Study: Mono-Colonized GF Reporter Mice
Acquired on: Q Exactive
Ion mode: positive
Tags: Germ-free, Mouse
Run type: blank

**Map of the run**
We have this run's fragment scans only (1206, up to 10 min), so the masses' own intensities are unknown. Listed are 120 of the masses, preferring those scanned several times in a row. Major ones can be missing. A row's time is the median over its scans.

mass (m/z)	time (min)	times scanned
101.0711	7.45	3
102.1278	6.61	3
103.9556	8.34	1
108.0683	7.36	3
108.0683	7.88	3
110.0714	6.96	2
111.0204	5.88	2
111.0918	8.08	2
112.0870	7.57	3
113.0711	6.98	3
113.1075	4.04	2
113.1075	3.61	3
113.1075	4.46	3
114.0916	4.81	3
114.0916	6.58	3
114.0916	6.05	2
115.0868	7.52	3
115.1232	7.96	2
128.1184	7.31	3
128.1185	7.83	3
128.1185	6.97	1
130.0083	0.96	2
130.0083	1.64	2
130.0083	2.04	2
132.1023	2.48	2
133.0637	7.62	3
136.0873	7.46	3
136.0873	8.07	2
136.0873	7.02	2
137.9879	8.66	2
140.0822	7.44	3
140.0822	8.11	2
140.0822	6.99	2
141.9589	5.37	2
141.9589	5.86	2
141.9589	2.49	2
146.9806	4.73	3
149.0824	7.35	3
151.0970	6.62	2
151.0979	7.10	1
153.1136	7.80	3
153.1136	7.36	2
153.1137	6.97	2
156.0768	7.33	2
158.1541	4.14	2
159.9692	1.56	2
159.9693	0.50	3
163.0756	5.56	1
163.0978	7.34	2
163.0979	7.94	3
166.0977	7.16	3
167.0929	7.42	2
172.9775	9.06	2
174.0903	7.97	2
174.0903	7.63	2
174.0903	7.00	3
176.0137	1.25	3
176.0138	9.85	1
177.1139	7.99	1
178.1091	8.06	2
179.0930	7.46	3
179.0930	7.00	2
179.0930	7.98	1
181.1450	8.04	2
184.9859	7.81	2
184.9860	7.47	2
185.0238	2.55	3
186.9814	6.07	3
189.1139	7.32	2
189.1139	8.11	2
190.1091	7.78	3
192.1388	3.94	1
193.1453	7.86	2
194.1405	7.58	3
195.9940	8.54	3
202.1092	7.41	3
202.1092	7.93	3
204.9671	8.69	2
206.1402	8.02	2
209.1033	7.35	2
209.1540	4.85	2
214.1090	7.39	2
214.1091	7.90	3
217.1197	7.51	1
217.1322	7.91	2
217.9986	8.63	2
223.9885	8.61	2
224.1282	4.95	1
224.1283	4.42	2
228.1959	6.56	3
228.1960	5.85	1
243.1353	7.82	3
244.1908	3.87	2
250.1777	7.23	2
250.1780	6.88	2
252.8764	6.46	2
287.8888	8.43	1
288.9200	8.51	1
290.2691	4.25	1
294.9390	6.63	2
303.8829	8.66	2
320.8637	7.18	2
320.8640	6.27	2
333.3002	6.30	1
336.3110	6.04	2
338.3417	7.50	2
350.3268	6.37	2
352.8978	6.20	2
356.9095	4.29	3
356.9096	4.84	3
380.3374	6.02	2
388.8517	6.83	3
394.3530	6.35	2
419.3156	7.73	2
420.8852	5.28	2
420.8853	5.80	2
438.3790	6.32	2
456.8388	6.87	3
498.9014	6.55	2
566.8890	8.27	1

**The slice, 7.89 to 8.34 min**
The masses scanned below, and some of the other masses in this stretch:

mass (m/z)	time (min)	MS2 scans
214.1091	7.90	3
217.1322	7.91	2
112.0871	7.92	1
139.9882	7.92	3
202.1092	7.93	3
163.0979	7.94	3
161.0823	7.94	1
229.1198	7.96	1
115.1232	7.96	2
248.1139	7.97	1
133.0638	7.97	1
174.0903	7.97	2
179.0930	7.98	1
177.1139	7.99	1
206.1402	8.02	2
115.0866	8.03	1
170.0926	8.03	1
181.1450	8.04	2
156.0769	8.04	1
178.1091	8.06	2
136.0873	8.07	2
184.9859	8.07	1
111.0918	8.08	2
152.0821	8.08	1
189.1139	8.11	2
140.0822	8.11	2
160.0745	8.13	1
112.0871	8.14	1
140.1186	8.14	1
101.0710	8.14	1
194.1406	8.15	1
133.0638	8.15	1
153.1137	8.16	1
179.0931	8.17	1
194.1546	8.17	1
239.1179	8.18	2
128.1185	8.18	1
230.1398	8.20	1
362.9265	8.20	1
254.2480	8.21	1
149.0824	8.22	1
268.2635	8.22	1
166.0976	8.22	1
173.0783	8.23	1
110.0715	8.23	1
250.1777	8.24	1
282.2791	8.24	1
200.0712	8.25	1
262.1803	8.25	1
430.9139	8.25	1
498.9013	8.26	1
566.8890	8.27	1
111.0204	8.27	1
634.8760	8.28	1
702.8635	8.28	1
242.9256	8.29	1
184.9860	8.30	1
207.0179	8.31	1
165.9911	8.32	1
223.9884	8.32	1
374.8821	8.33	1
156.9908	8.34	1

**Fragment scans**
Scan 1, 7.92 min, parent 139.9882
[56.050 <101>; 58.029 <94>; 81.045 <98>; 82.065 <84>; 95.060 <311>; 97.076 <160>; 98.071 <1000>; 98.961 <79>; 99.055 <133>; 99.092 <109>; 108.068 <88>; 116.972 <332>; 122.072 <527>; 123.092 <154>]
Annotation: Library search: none. No confident formula.

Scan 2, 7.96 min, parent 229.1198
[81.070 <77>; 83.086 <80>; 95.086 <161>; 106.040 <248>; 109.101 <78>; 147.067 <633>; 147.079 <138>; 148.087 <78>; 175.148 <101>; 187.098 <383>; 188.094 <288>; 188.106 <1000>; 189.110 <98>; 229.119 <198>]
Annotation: Best ion formula, uncertain: C11H13N6+. The call may need more than this one scan.
Peak formulas, by exact mass: 81.070 C6H9+ | 95.086 C7H11+ | 106.040 C5H4N3+ | 147.067 C7H7N4+ (C4H6N2 lost) | 147.079 C8H9N3+• | 148.087 C8H10N3+ (C3H3N3 lost) | 187.098 C10H11N4+ (CH2N2 lost) | 188.094 C9H10N5+ (C2H3N lost) | 188.106 C10H12N4+• | 229.119 C11H13N6+ precursor

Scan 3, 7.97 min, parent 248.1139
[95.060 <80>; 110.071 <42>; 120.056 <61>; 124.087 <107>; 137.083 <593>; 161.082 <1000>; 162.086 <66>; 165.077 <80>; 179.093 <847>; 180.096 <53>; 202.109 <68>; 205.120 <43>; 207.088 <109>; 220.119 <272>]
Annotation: Best ion formula, uncertain: C11H14N5O2+.
Peak formulas, by exact mass: 95.060 C5H7N2+ | 110.071 C5H8N3+ | 120.056 C6H6N3+ | 124.087 C6H10N3+ | 137.083 C6H9N4+ | 161.082 C8H9N4+ (C3H5NO2 lost) | 165.077 C7H9N4O+ (C4H5NO lost) | 179.093 C8H11N4O+ (C3H3NO lost) | 202.109 C10H12N5+ (CH2O2 lost) | 207.088 C9H11N4O2+ (C2H3N lost) | 220.119 C10H14N5O+ (CO lost)

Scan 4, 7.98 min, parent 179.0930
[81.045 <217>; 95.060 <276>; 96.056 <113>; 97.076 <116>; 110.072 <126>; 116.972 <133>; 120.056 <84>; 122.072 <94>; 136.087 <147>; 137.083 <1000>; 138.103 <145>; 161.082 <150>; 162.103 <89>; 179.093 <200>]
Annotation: C8H11N4O+; most likely C8H10N4O as [M+H]+. No structure assigned.
Peak formulas, by exact mass: 81.045 C4H5N2+ (C4H6N2O lost) | 95.060 C5H7N2+ (C3H4N2O lost) | 96.056 C4H6N3+ (C4H5NO lost) | 97.076 C5H9N2+ (C3H2N2O lost) | 110.072 C5H8N3+ (C3H3NO lost) | 120.056 C6H6N3+ (C2H5NO lost) | 122.072 C6H8N3+ (C2H3NO lost) | 136.087 C7H10N3+ (HNCO lost) | 137.083 C6H9N4+ (C2H2O lost) | 161.082 C8H9N4+ (H2O lost) | 179.093 C8H11N4O+ precursor

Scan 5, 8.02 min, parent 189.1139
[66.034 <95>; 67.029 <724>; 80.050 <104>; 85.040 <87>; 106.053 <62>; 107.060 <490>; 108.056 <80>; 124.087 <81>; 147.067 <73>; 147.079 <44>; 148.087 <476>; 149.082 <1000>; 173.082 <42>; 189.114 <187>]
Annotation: Best ion formula, uncertain: C10H13N4+. A better scan would help confirm this.
Peak formulas, by exact mass: 66.034 C4H4N+ | 67.029 C3H3N2+ | 80.050 C5H6N+ | 107.060 C6H7N2+ (C4H6N2 lost) | 108.056 C5H6N3+ (C5H7N lost) | 124.087 C6H10N3+ (C4H3N lost) | 147.067 C7H7N4+ (C3H6 lost) | 148.087 C8H10N3+ (C2H3N lost) | 149.082 C7H9N4+ (C3H4 lost) | 173.082 C9H9N4+ (CH4 lost) | 189.114 C10H13N4+ precursor

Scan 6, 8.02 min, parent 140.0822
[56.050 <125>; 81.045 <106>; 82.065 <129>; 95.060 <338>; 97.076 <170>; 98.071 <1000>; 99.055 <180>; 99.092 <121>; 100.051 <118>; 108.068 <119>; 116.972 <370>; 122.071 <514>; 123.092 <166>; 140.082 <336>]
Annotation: C6H10N3O+; most likely C6H9N3O as [M+H]+. No structure assigned.
Peak formulas, by exact mass: 56.050 C3H6N+ (C3H4N2O lost) | 81.045 C4H5N2+ (C2H5NO lost) | 82.065 C5H8N+ (CH2N2O lost) | 95.060 C5H7N2+ (CH3NO lost) | 97.076 C5H9N2+ (HNCO lost) | 98.071 C4H8N3+ (C2H2O lost) | 99.055 C4H7N2O+ (C2H3N lost) | 100.051 C3H6N3O+ (C3H4 lost) | 122.071 C6H8N3+ (H2O lost) | 140.082 C6H10N3O+ precursor

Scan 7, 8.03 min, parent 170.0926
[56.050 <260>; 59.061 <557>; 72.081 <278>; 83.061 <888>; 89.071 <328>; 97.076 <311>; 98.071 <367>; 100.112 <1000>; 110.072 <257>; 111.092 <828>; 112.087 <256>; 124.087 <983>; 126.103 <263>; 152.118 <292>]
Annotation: C7H12N3O2+; most likely C7H11N3O2 as [M+H]+. No structure assigned.
Ranked candidates: 1-Methyl-L-histidine, Cn1cnc(CC(N)C(=O)O)c1 as [M+H]+, p=0.06 | 3-methylhistidine, C[n+]1c[nH]cc1CC(N)C(=O)O as [M+H]+, p=0.06 | 2-(1H-imidazol-5-ylmethylamino)propanoic acid, CC(NCc1cnc[nH]1)C(=O)O as [M+H]+, p=0.04 | none of these, p=0.84
Peak formulas, by exact mass: 56.050 C3H6N+ | 59.061 C2H7N2+ | 72.081 C4H10N+ (C3H2N2O2 lost) | 83.061 C4H7N2+ (C3H5NO2 lost) | 89.071 C3H9N2O+ (C4H3NO lost) | 97.076 C5H9N2+ (C2H3NO2 lost) | 98.071 C4H8N3+ (C3H4O2 lost) | 110.072 C5H8N3+ (C2H4O2 lost) | 111.092 C6H11N2+ (CHNO2 lost) | 112.087 C5H10N3+ (C2H2O2 lost) | 124.087 C6H10N3+ (CH2O2 lost) | 126.103 C6H12N3+ (CO2 lost)

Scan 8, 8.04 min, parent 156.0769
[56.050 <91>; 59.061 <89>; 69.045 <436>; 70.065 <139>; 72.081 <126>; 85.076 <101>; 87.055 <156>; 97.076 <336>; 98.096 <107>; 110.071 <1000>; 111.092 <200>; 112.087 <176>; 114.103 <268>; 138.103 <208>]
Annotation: [M+H]+ of C6H9N3O2; best candidate, uncertain: histidine, NC(Cc1c[nH]cn1)C(=O)O.
Ranked candidates for C6H9N3O2 [M+H]+: histidine, NC(Cc1c[nH]cn1)C(=O)O, p=0.63 | none of these, p=0.37
Peak formulas, by exact mass: 56.050 C3H6N+ | 59.061 C2H7N2+ (C4H3NO2 lost) | 69.045 C3H5N2+ (C3H5NO2 lost) | 70.065 C4H8N+ (C2H2N2O2 lost) | 72.081 C4H10N+ (C2N2O2 lost) | 85.076 C4H9N2+ (C2HNO2 lost) | 87.055 C3H7N2O+ (C3H3NO lost) | 97.076 C5H9N2+ (CHNO2 lost) | 110.071 C5H8N3+ (CH2O2 lost) | 112.087 C5H10N3+ (CO2 lost)

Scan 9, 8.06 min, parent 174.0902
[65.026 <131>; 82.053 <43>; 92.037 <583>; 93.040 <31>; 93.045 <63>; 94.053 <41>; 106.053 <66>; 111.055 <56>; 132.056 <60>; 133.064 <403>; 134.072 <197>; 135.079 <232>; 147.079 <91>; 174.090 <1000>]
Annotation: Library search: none. No confident formula. Precursor loses HCN to 147.079. By mass alone: 134.072 C7H8N3+, 132.056 C7H6N3+.

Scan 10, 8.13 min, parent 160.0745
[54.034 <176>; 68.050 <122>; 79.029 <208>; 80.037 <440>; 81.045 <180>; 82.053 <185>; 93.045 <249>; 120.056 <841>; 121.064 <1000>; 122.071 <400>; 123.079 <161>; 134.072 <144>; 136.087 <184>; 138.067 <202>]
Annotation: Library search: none. No confident formula. By mass alone: 120.056 C6H6N3+, 93.045 C5H5N2+, 68.050 C4H6N+, 54.034 C3H4N+.

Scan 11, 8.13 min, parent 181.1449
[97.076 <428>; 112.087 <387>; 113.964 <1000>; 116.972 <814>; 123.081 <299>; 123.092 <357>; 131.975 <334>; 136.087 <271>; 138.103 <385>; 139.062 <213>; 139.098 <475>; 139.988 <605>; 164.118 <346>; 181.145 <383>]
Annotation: The ion is C9H17N4+. Another ion of the same compound would help confirm this.
Peak formulas, by exact mass: 97.076 C5H9N2+ (C4H8N2 lost) | 112.087 C5H10N3+ (C4H7N lost) | 123.092 C7H11N2+ (C2H6N2 lost) | 136.087 C7H10N3+ (C2H7N lost) | 138.103 C7H12N3+ (C2H5N lost) | 139.098 C6H11N4+ (C3H6 lost) | 164.118 C9H14N3+ (NH3 lost) | 181.145 C9H17N4+ precursor

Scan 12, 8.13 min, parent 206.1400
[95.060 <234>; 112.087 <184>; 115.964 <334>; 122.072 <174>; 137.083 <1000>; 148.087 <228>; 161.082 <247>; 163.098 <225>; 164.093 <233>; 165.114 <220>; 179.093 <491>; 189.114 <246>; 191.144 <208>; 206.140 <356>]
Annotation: Best ion formula, uncertain: C10H16N5+.
Peak formulas, by exact mass: 95.060 C5H7N2+ | 112.087 C5H10N3+ (C5H6N2 lost) | 122.072 C6H8N3+ (C4H8N2 lost) | 137.083 C6H9N4+ (C4H7N lost) | 148.087 C8H10N3+ (C2H6N2 lost) | 161.082 C8H9N4+ (C2H7N lost) | 163.098 C8H11N4+ (C2H5N lost) | 164.093 C7H10N5+ (C3H6 lost) | 165.114 C8H13N4+ (C2H3N lost) | 189.114 C10H13N4+ (NH3 lost) | 206.140 C10H16N5+ precursor

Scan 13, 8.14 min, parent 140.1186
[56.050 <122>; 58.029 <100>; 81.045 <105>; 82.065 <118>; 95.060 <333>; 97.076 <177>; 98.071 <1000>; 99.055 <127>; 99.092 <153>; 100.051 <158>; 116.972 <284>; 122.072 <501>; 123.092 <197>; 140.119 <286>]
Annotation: C7H14N3+; most likely C7H13N3 as [M+H]+. No structure assigned.
Peak formulas, by exact mass: 56.050 C3H6N+ (C4H8N2 lost) | 81.045 C4H5N2+ (C3H9N lost) | 82.065 C5H8N+ (C2H6N2 lost) | 95.060 C5H7N2+ (C2H7N lost) | 97.076 C5H9N2+ (C2H5N lost) | 98.071 C4H8N3+ (C3H6 lost) | 99.092 C5H11N2+ (C2H3N lost) | 123.092 C7H11N2+ (NH3 lost) | 140.119 C7H14N3+ precursor

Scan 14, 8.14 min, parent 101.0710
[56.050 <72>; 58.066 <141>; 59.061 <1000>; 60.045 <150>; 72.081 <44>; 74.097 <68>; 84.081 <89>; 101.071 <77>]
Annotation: C4H9N2O+; most likely C4H8N2O as [M+H]+. No structure assigned.
Peak formulas, by exact mass: 56.050 C3H6N+ (CH3NO lost) | 58.066 C3H8N+ (HNCO lost) | 59.061 C2H7N2+ (C2H2O lost) | 60.045 C2H6NO+ (C2H3N lost) | 101.071 C4H9N2O+ precursor

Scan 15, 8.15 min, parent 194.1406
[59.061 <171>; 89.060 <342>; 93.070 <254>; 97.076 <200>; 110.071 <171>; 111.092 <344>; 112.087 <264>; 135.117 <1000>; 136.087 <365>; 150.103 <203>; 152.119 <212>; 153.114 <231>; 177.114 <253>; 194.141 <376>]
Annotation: Best ion formula, uncertain: C9H16N5+. A better scan would help confirm this.
Peak formulas, by exact mass: 59.061 C2H7N2+ | 97.076 C5H9N2+ (C4H7N3 lost) | 110.071 C5H8N3+ (C4H8N2 lost) | 111.092 C6H11N2+ (C3H5N3 lost) | 112.087 C5H10N3+ (C4H6N2 lost) | 136.087 C7H10N3+ (C2H6N2 lost) | 150.103 C8H12N3+ (CH4N2 lost) | 152.119 C8H14N3+ (CH2N2 lost) | 153.114 C7H13N4+ (C2H3N lost) | 194.141 C9H16N5+ precursor

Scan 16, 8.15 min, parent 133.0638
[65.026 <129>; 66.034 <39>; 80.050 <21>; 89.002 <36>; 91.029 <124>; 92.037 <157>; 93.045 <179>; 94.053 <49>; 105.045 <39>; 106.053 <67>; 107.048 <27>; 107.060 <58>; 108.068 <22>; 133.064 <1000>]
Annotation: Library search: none. No confident formula. Precursor loses HCN to 106.053. By mass alone: 105.045 C6H5N2+, 93.045 C5H5N2+, 91.029 C5H3N2+, 66.034 C4H4N+.

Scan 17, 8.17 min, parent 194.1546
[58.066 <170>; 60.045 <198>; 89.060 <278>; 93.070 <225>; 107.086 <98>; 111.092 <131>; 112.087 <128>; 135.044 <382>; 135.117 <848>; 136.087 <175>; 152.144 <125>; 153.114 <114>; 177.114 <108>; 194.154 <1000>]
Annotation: C12H20NO+; most likely C12H19NO as [M+H]+. No structure assigned. A better scan would help confirm this.
Peak formulas, by exact mass: 58.066 C3H8N+ | 60.045 C2H6NO+ | 93.070 C7H9+ | 107.086 C8H11+ (C4H9NO lost) | 135.117 C10H15+ (C2H5NO lost) | 152.144 C10H18N+ (C2H2O lost) | 194.154 C12H20NO+ precursor

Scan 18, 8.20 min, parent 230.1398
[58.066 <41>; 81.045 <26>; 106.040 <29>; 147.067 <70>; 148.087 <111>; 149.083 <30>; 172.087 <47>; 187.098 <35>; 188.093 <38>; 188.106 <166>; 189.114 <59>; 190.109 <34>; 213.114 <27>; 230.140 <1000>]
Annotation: Best ion formula, uncertain: C12H16N5+.
Peak formulas, by exact mass: 58.066 C3H8N+ | 81.045 C4H5N2+ | 106.040 C5H4N3+ | 147.067 C7H7N4+ (C5H9N lost) | 148.087 C8H10N3+ (C4H6N2 lost) | 149.083 C7H9N4+ (C5H7N lost) | 172.087 C10H10N3+ (C2H6N2 lost) | 187.098 C10H11N4+ (C2H5N lost) | 188.093 C9H10N5+ (C3H6 lost) | 188.106 C10H12N4+• | 189.114 C10H13N4+ (C2H3N lost) | 213.114 C12H13N4+ (NH3 lost) | 230.140 C12H16N5+ precursor

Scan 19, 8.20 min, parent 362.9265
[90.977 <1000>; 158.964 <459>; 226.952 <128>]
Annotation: Reads as salt cluster ion.

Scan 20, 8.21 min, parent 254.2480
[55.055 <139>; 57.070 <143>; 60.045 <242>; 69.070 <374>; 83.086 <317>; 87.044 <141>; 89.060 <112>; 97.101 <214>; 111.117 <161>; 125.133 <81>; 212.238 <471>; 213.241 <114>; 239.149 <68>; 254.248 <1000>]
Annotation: C16H32NO+; most likely C16H31NO as [M+H]+. No structure assigned.
Peak formulas, by exact mass: 55.055 C4H7+ | 57.070 C4H9+ | 60.045 C2H6NO+ | 69.070 C5H9+ | 83.086 C6H11+ | 97.101 C7H13+ | 111.117 C8H15+ | 125.133 C9H17+ | 212.238 C14H30N+ (C2H2O lost) | 254.248 C16H32NO+ precursor

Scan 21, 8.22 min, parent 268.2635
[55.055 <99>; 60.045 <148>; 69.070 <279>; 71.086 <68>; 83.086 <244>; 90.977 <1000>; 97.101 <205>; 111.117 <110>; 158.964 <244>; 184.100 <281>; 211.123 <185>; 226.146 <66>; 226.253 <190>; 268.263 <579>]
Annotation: Best ion formula, uncertain: C17H34NO+.

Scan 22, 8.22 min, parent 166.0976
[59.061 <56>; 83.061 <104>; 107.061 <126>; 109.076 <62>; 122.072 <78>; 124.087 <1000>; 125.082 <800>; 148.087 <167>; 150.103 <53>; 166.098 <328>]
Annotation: C8H12N3O+; most likely C8H11N3O as [M+H]+. No structure assigned.
Ranked candidates for C8H11N3O [M+H]+: N-(2,5-dimethylpyrimidin-4-yl)acetamide, CC(=O)Nc1nc(C)ncc1C (in silico), p=0.09 | CC(=O)Nc1cnc(C)nc1C (in silico), p=0.04 | CC(=O)Nc1nc(C)cnc1C (in silico), p=0.04 | none of these, p=0.83
Peak formulas, by exact mass: 59.061 C2H7N2+ | 83.061 C4H7N2+ (C4H5NO lost) | 107.061 C6H7N2+ (C2H5NO lost) | 109.076 C6H9N2+ (C2H3NO lost) | 122.072 C6H8N3+ (C2H4O lost) | 124.087 C6H10N3+ (C2H2O lost) | 148.087 C8H10N3+ (H2O lost) | 166.098 C8H12N3O+ precursor

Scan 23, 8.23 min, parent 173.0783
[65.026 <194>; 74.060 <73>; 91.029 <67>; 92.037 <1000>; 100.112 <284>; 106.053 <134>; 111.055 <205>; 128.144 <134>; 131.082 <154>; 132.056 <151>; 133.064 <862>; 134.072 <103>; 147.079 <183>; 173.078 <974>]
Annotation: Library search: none. No confident formula. By mass alone: 134.072 C7H8N3+, 131.082 C5H11N2O2+, 111.055 C5H7N2O+, 91.029 C5H3N2+.

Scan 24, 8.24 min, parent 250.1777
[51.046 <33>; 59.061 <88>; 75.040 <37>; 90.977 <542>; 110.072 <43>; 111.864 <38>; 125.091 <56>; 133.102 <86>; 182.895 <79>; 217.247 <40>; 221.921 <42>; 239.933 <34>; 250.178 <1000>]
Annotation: Best ion formula, uncertain: C13H25NNaO2+. Another ion of the same compound would help confirm this.

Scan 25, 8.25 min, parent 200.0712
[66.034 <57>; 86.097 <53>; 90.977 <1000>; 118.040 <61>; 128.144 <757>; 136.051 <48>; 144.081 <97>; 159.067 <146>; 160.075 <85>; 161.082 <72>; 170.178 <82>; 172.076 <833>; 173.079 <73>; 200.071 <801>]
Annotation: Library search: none. No confident formula. Precursor loses CO to 172.076. By mass alone: 159.067 C8H7N4+, 144.081 C10H10N+, 66.034 C4H4N+.

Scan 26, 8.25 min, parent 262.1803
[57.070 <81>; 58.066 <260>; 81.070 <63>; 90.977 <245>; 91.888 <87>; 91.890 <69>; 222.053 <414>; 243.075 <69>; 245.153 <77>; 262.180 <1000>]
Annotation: Best ion formula, uncertain: C16H24NO2+.

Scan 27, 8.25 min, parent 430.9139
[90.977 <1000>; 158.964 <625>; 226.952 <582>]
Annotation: Reads as salt cluster ion.

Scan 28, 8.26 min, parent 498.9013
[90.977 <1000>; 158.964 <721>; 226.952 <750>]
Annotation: Reads as salt cluster ion.

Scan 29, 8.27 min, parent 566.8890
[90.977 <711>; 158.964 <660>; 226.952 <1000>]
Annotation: Reads as salt cluster ion.

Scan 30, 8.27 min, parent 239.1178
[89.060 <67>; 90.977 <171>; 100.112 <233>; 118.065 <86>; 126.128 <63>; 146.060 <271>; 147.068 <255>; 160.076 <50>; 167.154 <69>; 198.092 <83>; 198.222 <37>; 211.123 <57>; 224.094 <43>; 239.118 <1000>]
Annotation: The ion is C15H15N2O+. A better scan would help confirm this.
Peak formulas, by exact mass: 118.065 C8H8N+ | 146.060 C9H8NO+ (C6H7N lost) | 147.068 C9H9NO+• | 160.076 C10H10NO+ (C5H5N lost) | 198.092 C13H12NO+ (C2H3N lost) | 211.123 C14H15N2+ (CO lost) | 224.094 C14H12N2O+• | 239.118 C15H15N2O+ precursor

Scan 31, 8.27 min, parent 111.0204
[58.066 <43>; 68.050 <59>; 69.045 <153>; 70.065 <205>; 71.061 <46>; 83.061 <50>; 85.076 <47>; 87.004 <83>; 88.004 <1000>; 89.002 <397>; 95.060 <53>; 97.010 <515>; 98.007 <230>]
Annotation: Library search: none. No confident formula.

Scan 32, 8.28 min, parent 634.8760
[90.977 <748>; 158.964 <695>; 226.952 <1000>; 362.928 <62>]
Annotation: Reads as salt cluster ion.

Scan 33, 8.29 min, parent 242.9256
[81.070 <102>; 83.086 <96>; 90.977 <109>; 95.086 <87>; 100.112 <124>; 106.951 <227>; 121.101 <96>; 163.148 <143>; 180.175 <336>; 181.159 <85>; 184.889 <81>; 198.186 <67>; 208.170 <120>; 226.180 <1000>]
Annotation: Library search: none. No confident formula.

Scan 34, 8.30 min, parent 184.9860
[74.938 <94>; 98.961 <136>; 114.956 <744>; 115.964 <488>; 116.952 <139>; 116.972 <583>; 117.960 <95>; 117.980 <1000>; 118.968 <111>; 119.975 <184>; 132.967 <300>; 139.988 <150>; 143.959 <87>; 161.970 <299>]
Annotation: Reads as inorganic or metal-containing ion.

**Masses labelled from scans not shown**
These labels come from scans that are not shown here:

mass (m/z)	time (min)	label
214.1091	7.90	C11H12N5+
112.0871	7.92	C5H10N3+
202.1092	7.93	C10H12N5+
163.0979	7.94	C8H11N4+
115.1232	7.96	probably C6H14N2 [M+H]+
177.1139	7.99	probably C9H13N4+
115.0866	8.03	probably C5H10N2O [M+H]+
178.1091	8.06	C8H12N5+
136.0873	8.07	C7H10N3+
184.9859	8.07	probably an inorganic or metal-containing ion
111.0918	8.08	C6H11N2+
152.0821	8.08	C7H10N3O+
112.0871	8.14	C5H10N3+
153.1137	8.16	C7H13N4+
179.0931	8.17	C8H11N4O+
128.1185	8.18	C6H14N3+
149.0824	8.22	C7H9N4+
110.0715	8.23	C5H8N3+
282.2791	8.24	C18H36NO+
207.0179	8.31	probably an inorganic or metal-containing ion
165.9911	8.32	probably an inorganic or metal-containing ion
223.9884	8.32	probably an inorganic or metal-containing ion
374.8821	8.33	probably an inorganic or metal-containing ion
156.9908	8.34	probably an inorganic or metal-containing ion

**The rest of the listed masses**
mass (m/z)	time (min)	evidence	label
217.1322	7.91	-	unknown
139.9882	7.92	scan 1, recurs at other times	unknown (perhaps background, or a peak's tail)
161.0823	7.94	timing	probably [M+H-H2O]+ of the molecule that gives 179.0930 (C8H10N4O)
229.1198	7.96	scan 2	tentatively C11H13N6+
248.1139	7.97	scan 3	tentatively C11H14N5O2+
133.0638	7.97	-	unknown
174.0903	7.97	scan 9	unknown
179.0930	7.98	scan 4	probably C8H10N4O [M+H]+
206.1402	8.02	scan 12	tentatively C10H16N5+
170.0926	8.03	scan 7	probably C7H11N3O2 [M+H]+
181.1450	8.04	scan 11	probably C9H17N4+
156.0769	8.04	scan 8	tentatively histidine, C6H9N3O2 [M+H]+
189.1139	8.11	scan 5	tentatively C10H13N4+
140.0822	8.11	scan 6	probably C6H9N3O [M+H]+
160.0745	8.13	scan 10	unknown
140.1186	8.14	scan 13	probably C7H13N3 [M+H]+
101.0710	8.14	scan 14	probably C4H8N2O [M+H]+
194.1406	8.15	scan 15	tentatively C9H16N5+
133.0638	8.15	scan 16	unknown
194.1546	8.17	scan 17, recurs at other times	probably C12H19NO [M+H]+ (perhaps background, or a peak's tail)
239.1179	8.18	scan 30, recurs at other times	probably C15H15N2O+ (perhaps background, or a peak's tail)
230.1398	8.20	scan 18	tentatively C12H16N5+
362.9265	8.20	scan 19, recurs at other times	probably a salt cluster ion (perhaps background, or a peak's tail)
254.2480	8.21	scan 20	probably C16H31NO [M+H]+
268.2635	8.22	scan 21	tentatively C17H34NO+
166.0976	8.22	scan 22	probably C8H11N3O [M+H]+
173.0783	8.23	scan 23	unknown
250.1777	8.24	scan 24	tentatively C13H25NNaO2+
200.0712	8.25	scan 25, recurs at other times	unknown (perhaps background, or a peak's tail)
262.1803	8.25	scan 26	tentatively C16H24NO2+
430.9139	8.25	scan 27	probably a salt cluster ion
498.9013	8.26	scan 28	probably a salt cluster ion
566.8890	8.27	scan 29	probably a salt cluster ion
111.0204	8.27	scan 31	unknown
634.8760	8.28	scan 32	probably a salt cluster ion
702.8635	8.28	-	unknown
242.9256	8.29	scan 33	unknown
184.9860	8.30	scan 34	probably an inorganic or metal-containing ion

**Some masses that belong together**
- At 7.98 min, 2 masses probably come from one molecule, C8H10N4O: 179.0930 [M+H]+ and 161.0823 [M+H-H2O]+.